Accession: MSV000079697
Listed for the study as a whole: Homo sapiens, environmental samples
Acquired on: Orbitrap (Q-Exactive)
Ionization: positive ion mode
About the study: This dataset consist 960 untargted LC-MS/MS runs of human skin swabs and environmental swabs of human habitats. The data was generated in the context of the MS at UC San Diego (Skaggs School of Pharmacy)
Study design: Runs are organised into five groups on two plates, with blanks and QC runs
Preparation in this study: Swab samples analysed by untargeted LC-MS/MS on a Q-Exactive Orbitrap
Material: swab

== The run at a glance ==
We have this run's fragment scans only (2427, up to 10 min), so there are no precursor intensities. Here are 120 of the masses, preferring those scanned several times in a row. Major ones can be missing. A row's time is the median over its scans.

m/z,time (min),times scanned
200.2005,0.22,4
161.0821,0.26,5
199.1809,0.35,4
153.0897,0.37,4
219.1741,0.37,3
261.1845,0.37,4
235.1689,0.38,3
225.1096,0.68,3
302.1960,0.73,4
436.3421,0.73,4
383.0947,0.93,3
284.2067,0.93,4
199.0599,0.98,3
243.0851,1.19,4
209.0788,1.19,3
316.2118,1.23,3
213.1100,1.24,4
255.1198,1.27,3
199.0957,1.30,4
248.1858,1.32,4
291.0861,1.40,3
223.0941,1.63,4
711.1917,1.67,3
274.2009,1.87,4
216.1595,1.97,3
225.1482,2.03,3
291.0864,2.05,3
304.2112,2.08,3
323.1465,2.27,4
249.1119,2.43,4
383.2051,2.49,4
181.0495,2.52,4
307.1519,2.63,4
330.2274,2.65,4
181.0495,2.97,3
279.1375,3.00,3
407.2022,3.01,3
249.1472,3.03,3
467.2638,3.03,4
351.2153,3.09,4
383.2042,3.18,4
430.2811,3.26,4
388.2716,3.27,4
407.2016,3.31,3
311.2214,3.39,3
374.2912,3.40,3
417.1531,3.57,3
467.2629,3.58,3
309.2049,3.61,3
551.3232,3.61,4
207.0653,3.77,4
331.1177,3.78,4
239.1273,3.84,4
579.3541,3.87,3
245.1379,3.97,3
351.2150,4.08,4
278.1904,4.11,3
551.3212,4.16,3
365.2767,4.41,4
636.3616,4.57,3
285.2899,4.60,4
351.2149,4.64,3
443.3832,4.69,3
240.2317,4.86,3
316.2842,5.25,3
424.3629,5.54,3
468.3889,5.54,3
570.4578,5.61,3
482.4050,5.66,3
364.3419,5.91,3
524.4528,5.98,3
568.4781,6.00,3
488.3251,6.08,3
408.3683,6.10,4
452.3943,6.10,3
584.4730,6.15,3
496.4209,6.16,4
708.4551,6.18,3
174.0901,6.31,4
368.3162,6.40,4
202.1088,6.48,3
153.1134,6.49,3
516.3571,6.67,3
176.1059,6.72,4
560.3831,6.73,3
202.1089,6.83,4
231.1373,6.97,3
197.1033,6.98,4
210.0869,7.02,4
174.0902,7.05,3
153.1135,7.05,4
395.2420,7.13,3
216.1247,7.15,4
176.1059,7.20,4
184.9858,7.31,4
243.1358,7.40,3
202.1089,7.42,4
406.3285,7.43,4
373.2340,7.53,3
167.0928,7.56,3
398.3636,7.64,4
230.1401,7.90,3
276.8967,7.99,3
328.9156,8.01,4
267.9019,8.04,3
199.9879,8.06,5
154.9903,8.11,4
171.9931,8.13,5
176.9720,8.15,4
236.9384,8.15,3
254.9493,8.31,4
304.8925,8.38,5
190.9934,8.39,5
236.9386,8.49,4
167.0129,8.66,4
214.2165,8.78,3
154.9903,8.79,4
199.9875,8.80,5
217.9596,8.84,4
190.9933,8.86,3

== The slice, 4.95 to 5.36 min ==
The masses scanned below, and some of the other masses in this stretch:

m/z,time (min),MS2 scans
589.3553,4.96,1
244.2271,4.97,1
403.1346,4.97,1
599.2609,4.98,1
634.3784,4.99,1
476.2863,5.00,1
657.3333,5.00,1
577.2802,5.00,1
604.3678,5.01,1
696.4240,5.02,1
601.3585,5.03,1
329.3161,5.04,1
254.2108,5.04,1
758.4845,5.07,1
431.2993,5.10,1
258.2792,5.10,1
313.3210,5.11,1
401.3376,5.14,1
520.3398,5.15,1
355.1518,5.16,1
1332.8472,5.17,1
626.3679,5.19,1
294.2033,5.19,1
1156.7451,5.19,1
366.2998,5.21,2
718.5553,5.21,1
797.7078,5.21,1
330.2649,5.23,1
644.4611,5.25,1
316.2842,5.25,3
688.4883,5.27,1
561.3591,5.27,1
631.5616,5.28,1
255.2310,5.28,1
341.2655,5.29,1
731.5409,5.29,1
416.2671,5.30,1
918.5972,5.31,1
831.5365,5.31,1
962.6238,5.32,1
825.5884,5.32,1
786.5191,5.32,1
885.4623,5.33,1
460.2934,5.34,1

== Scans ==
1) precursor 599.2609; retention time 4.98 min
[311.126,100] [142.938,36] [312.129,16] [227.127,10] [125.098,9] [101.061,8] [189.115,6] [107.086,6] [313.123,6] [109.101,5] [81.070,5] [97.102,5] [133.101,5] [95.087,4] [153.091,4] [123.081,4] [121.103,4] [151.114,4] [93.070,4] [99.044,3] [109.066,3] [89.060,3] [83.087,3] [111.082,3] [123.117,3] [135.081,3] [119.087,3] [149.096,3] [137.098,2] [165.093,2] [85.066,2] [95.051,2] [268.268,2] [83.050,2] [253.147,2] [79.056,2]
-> Ion formula probably C34H40NaO8+.
Peaks: m/z 313.123 C22H17O2+; m/z 311.126 C17H20NaO4+; m/z 227.127 C12H19O4+; m/z 153.091 C9H13O2+; m/z 133.101 C10H13+; m/z 109.101 C8H13+; m/z 107.086 C8H11+; m/z 97.102 C7H13+; m/z 81.070 C6H9+

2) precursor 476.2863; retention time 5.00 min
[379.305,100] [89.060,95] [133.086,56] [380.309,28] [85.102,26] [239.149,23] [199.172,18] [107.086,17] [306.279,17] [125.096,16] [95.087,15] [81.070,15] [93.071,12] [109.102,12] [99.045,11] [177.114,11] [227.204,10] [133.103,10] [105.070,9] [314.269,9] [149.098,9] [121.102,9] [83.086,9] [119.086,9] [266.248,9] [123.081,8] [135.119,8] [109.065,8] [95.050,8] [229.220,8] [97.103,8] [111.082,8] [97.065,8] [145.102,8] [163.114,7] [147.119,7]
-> Ion formula probably C20H46NO9S+.
Peaks: m/z 379.305 C20H43O6+ (H3NO3S lost); m/z 314.269 C18H36NO3+; m/z 266.248 C17H32NO+; m/z 239.149 C10H23O6+; m/z 177.114 C11H15NO+•; m/z 145.102 C11H13+; m/z 133.086 C6H13O3+; m/z 125.096 C8H13O+; m/z 123.081 C8H11O+; m/z 121.102 C9H13+; m/z 119.086 C9H11+; m/z 109.102 C8H13+; m/z 109.065 C7H9O+; m/z 107.086 C8H11+; m/z 105.070 C8H9+; m/z 99.045 C5H7O2+; m/z 97.065 C6H9O+; m/z 95.050 C6H7O+; m/z 89.060 C4H9O2+; m/z 85.102 C6H13+; m/z 83.086 C6H11+; m/z 81.070 C6H9+
Ranked candidates for C20H42O9S [M+NH4]+: CCCCCCCCCCOCCOCCOCCOCCOCCOS(=O)(=O)O, p=39%; other, p=61%

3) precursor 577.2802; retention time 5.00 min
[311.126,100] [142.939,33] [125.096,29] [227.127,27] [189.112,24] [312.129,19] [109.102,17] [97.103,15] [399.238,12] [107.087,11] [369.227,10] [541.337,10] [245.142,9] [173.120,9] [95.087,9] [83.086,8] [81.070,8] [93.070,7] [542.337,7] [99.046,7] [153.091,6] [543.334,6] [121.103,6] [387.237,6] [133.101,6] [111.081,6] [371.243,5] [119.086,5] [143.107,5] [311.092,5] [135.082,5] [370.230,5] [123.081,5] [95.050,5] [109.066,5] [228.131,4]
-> Low-mass fragments fit 143.107 C8H15O2+, 133.101 C10H13+, 125.096 C8H13O+, 119.086 C9H11+, 111.081 C7H11O+, 109.102 C8H13+, 93.070 C7H9+, 83.086 C6H11+, 81.070 C6H9+.

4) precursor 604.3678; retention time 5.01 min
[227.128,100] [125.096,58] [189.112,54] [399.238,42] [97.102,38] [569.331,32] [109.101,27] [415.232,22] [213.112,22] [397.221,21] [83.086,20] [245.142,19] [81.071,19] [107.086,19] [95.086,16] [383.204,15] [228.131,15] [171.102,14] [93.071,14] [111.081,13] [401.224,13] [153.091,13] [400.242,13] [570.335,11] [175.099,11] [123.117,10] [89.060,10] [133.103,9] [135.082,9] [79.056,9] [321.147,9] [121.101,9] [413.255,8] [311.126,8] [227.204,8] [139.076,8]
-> Likely formula C30H50O11 ([M+NH4]+, ion C30H54NO11+). Class: Glycerolipids.
Peaks: m/z 569.331 C30H49O10+ (H2O + NH3 lost); m/z 415.232 C21H35O8+; m/z 413.255 C22H37O7+; m/z 399.238 C21H35O7+; m/z 397.221 C21H33O7+; m/z 245.142 C15H19NO2+•; m/z 227.128 C12H19O4+; m/z 213.112 C11H17O4+; m/z 189.112 C9H17O4+; m/z 175.099 C11H13NO+•; m/z 171.102 C9H15O3+; m/z 153.091 C9H13O2+; m/z 139.076 C8H11O2+; m/z 125.096 C8H13O+; m/z 123.117 C9H15+; m/z 121.101 C9H13+; m/z 111.081 C7H11O+; m/z 109.101 C8H13+; m/z 107.086 C8H11+; m/z 97.102 C7H13+; m/z 95.086 C7H11+; m/z 89.060 C4H9O2+; m/z 83.086 C6H11+; m/z 81.071 C6H9+

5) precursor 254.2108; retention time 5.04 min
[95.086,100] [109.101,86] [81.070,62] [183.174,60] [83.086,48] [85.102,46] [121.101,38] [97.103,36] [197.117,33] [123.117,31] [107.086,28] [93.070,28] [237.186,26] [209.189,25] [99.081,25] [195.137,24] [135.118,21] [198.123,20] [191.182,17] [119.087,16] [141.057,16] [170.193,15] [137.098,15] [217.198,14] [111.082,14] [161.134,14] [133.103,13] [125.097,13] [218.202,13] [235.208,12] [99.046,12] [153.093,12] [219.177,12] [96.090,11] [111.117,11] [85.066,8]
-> Formula candidates: C15H28NO2+ 0.87. Under C15H28NO2+: fragments: 237.186 C15H25O2+, 209.189 C14H25O+, 195.137 C12H19O2+, 183.174 C12H23O+, 123.117 C9H15+, 121.101 C9H13+, 111.117 C8H15+, 109.101 C8H13+, 107.086 C8H11+, 99.081 C6H11O+, 95.086 C7H11+, 93.070 C7H9+, 85.102 C6H13+, 85.066 C5H9O+, 83.086 C6H11+, 81.070 C6H9+. Mass differences fit CH3NO to 209.189, C3H9N to 195.137.

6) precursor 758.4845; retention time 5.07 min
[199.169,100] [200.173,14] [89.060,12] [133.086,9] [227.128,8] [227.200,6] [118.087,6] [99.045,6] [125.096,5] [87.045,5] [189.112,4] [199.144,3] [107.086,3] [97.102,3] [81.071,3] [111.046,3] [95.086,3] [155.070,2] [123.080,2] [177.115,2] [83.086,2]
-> Likely formula C36H68O15 ([M+NH4]+, ion C36H72NO15+).
Peaks: m/z 227.200 C14H27O2+; m/z 227.128 C12H19O4+; m/z 199.169 C12H23O2+; m/z 189.112 C9H17O4+; m/z 133.086 C6H13O3+; m/z 125.096 C8H13O+; m/z 99.045 C5H7O2+; m/z 89.060 C4H9O2+; m/z 87.045 C4H7O2+
Ranked candidates for C36H68O15 [M+NH4]+: CCCCCCCCCC(=O)OCCOCCOCCOCCOCCOCCOCCOCCOCCOCCOC(=O)CCCCC(=O)O, p=43%; other, p=57%

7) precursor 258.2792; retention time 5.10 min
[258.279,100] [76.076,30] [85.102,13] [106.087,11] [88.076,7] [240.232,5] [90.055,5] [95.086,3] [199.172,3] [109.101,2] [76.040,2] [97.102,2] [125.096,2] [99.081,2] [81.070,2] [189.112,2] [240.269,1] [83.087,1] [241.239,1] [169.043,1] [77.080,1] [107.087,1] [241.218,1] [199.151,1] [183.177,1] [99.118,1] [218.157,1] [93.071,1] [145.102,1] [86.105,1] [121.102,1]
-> The ion is C16H36NO+.
Peaks: m/z 258.279 C16H36NO+ precursor; m/z 240.269 C16H34N+ (H2O lost); m/z 109.101 C8H13+; m/z 99.081 C6H11O+; m/z 97.102 C7H13+; m/z 95.086 C7H11+; m/z 88.076 C4H10NO+; m/z 85.102 C6H13+; m/z 81.070 C6H9+; m/z 76.076 C3H10NO+

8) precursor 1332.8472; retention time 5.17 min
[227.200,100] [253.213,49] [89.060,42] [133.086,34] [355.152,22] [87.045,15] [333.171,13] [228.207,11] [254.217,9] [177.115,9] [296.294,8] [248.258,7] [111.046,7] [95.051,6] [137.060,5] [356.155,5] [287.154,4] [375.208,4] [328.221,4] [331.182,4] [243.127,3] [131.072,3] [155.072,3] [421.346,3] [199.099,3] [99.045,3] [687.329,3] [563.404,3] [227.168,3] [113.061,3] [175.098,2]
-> Low-mass fragments fit 133.086 C6H13O3+, 89.060 C4H9O2+, 87.045 C4H7O2+. Often a marker: 133.086 (polyethylene glycol unit), 89.060 (polyethylene glycol unit); isomers are possible.

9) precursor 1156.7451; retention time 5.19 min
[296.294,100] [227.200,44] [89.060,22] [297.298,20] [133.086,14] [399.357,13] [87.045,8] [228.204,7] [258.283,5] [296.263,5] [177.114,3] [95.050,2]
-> Low-mass fragments fit 133.086 C6H13O3+, 89.060 C4H9O2+, 87.045 C4H7O2+. Often a marker: 89.060 (polyethylene glycol unit); isomers are possible.

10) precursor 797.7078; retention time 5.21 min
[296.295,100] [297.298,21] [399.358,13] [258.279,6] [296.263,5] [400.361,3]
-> [2M+H]+ of C23H46N2O3; a weak lead is pendecamaine, CCCCCCCCCCCCCCCC(=O)NCCC[N+](C)(C)CC(=O)[O-] or something close to it. Another ion of the same compound would help confirm this.
Peaks: m/z 399.358 C23H47N2O3+; m/z 296.295 C19H38NO+; m/z 258.279 C16H36NO+

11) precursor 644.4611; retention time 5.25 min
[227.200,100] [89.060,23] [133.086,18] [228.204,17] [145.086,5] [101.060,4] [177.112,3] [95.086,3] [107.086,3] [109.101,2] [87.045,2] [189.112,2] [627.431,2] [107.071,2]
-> Likely formula C31H62O12 ([M+NH4]+, ion C31H66NO12+).
Peaks: m/z 227.200 C14H27O2+; m/z 145.086 C7H13O3+; m/z 133.086 C6H13O3+; m/z 101.060 C5H9O2+; m/z 89.060 C4H9O2+
Ranked candidates for C31H62O12 [M+NH4]+: CCCCCCCCCCCC(=O)OCCOCCOCCOCCOCCOCCOCCOCCOCC(O)CO, p=21%; CCCCCCCCCCCC(=O)OCCOCCOCCOCCOCC(O)COCCOCCOCCOCCO (in silico), p=6%; CCCCCCCCCCCC(=O)OCCOCC(O)COCCOCCOCCOCCOCCOCCOCCO (in silico), p=5%; other, p=68%

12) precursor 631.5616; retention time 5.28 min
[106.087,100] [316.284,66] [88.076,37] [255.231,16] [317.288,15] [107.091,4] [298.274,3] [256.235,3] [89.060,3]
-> Ion formula probably C36H75N2O6+. Another ion of the same compound would help confirm this.
Peaks: m/z 316.284 C18H38NO3+; m/z 255.231 C16H31O2+; m/z 106.087 C4H12NO2+; m/z 88.076 C4H10NO+

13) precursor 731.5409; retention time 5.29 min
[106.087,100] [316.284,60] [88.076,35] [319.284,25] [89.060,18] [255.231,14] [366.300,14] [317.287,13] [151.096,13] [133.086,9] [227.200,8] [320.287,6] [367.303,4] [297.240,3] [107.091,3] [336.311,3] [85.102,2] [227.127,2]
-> Low-mass fragments fit 133.086 C6H13O3+, 106.087 C4H12NO2+, 89.060 C4H9O2+, 88.076 C4H10NO+. Often a marker: 89.060 (polyethylene glycol unit); isomers are possible.

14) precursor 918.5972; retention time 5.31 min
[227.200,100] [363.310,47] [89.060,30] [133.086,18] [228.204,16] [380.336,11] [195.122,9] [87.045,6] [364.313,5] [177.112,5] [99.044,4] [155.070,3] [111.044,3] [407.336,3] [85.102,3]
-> Ion formula probably C42H89NNaO18+. Another ion of the same compound would help confirm this.
Peaks: m/z 363.310 C20H43O5+; m/z 227.200 C14H27O2+; m/z 195.122 C8H19O5+; m/z 177.112 C8H17O4+; m/z 133.086 C6H13O3+; m/z 99.044 C5H7O2+; m/z 89.060 C4H9O2+; m/z 87.045 C4H7O2+

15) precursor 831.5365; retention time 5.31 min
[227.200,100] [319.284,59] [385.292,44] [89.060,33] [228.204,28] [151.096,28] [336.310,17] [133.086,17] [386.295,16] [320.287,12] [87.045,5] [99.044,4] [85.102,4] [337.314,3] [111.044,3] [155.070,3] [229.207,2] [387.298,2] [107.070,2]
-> Low-mass fragments fit 133.086 C6H13O3+, 89.060 C4H9O2+, 87.045 C4H7O2+. Often a marker: 133.086 (polyethylene glycol unit), 89.060 (polyethylene glycol unit); isomers are possible.

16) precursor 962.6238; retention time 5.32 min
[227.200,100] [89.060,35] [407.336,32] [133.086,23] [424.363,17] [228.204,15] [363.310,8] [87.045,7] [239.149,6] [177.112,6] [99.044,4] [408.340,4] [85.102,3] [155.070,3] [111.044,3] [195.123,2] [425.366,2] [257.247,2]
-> Ion formula probably C44H93NNaO19+. Another ion of the same compound would help confirm this.
Peaks: m/z 407.336 C22H47O6+; m/z 363.310 C20H43O5+; m/z 239.149 C10H23O6+; m/z 227.200 C14H27O2+; m/z 177.112 C8H17O4+; m/z 133.086 C6H13O3+; m/z 99.044 C5H7O2+; m/z 89.060 C4H9O2+; m/z 87.045 C4H7O2+

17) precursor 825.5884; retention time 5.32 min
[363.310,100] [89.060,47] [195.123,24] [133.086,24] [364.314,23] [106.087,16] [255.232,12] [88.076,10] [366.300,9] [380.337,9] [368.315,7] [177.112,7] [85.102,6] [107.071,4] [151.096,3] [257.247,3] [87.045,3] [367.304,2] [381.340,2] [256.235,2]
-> Low-mass fragments fit 133.086 C6H13O3+, 106.087 C4H12NO2+, 89.060 C4H9O2+, 88.076 C4H10NO+, 85.102 C6H13+. Often a marker: 133.086 (polyethylene glycol unit), 89.060 (polyethylene glycol unit); isomers are possible.

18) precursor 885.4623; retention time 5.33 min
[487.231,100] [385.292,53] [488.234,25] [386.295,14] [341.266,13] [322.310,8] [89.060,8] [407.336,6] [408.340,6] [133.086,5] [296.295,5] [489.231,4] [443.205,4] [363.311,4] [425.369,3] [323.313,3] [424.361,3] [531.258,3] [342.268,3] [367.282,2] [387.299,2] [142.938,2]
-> Low-mass fragments fit 133.086 C6H13O3+, 89.060 C4H9O2+.

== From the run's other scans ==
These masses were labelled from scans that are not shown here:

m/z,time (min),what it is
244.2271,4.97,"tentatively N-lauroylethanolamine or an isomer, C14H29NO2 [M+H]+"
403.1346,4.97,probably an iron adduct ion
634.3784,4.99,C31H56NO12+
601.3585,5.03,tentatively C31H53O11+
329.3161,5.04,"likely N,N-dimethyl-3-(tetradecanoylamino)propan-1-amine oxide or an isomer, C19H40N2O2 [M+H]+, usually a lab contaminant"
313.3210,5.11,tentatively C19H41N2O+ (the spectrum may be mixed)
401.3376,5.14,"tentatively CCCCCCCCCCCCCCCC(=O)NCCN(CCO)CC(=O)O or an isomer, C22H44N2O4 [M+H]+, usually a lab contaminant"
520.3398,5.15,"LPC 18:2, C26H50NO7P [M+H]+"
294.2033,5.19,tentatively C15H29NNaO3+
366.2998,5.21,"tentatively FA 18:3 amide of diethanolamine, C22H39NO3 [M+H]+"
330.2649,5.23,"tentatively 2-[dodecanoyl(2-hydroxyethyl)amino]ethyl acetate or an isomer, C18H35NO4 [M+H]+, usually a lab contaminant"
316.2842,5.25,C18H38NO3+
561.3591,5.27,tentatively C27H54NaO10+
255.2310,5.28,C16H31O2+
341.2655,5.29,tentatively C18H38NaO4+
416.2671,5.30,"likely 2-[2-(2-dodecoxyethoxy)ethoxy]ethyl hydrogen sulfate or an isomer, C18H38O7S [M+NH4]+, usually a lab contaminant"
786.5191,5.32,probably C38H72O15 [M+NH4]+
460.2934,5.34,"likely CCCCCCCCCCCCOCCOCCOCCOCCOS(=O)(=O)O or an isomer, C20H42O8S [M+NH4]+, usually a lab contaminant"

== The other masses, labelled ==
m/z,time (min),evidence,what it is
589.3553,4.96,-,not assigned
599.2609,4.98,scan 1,tentatively C34H40NaO8+
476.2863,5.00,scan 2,tentatively C20H46NO9S+
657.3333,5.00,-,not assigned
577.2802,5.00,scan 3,not assigned
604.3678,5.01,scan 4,probably C30H50O11 [M+NH4]+
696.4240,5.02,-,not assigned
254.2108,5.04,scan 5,not assigned
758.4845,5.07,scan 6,probably C36H68O15 [M+NH4]+
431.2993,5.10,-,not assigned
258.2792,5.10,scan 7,C16H36NO+
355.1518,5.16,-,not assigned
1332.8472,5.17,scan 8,not assigned
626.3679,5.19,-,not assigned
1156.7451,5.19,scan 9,not assigned
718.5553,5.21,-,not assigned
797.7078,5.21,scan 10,"tentatively pendecamaine or an isomer, C23H46N2O3 [2M+H]+, usually a lab contaminant"
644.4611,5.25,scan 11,probably C31H62O12 [M+NH4]+
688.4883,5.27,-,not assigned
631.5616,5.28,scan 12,tentatively C36H75N2O6+
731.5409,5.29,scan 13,not assigned
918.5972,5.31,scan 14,tentatively C42H89NNaO18+
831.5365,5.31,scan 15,not assigned
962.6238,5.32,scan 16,tentatively C44H93NNaO19+
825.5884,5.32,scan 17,not assigned
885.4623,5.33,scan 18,not assigned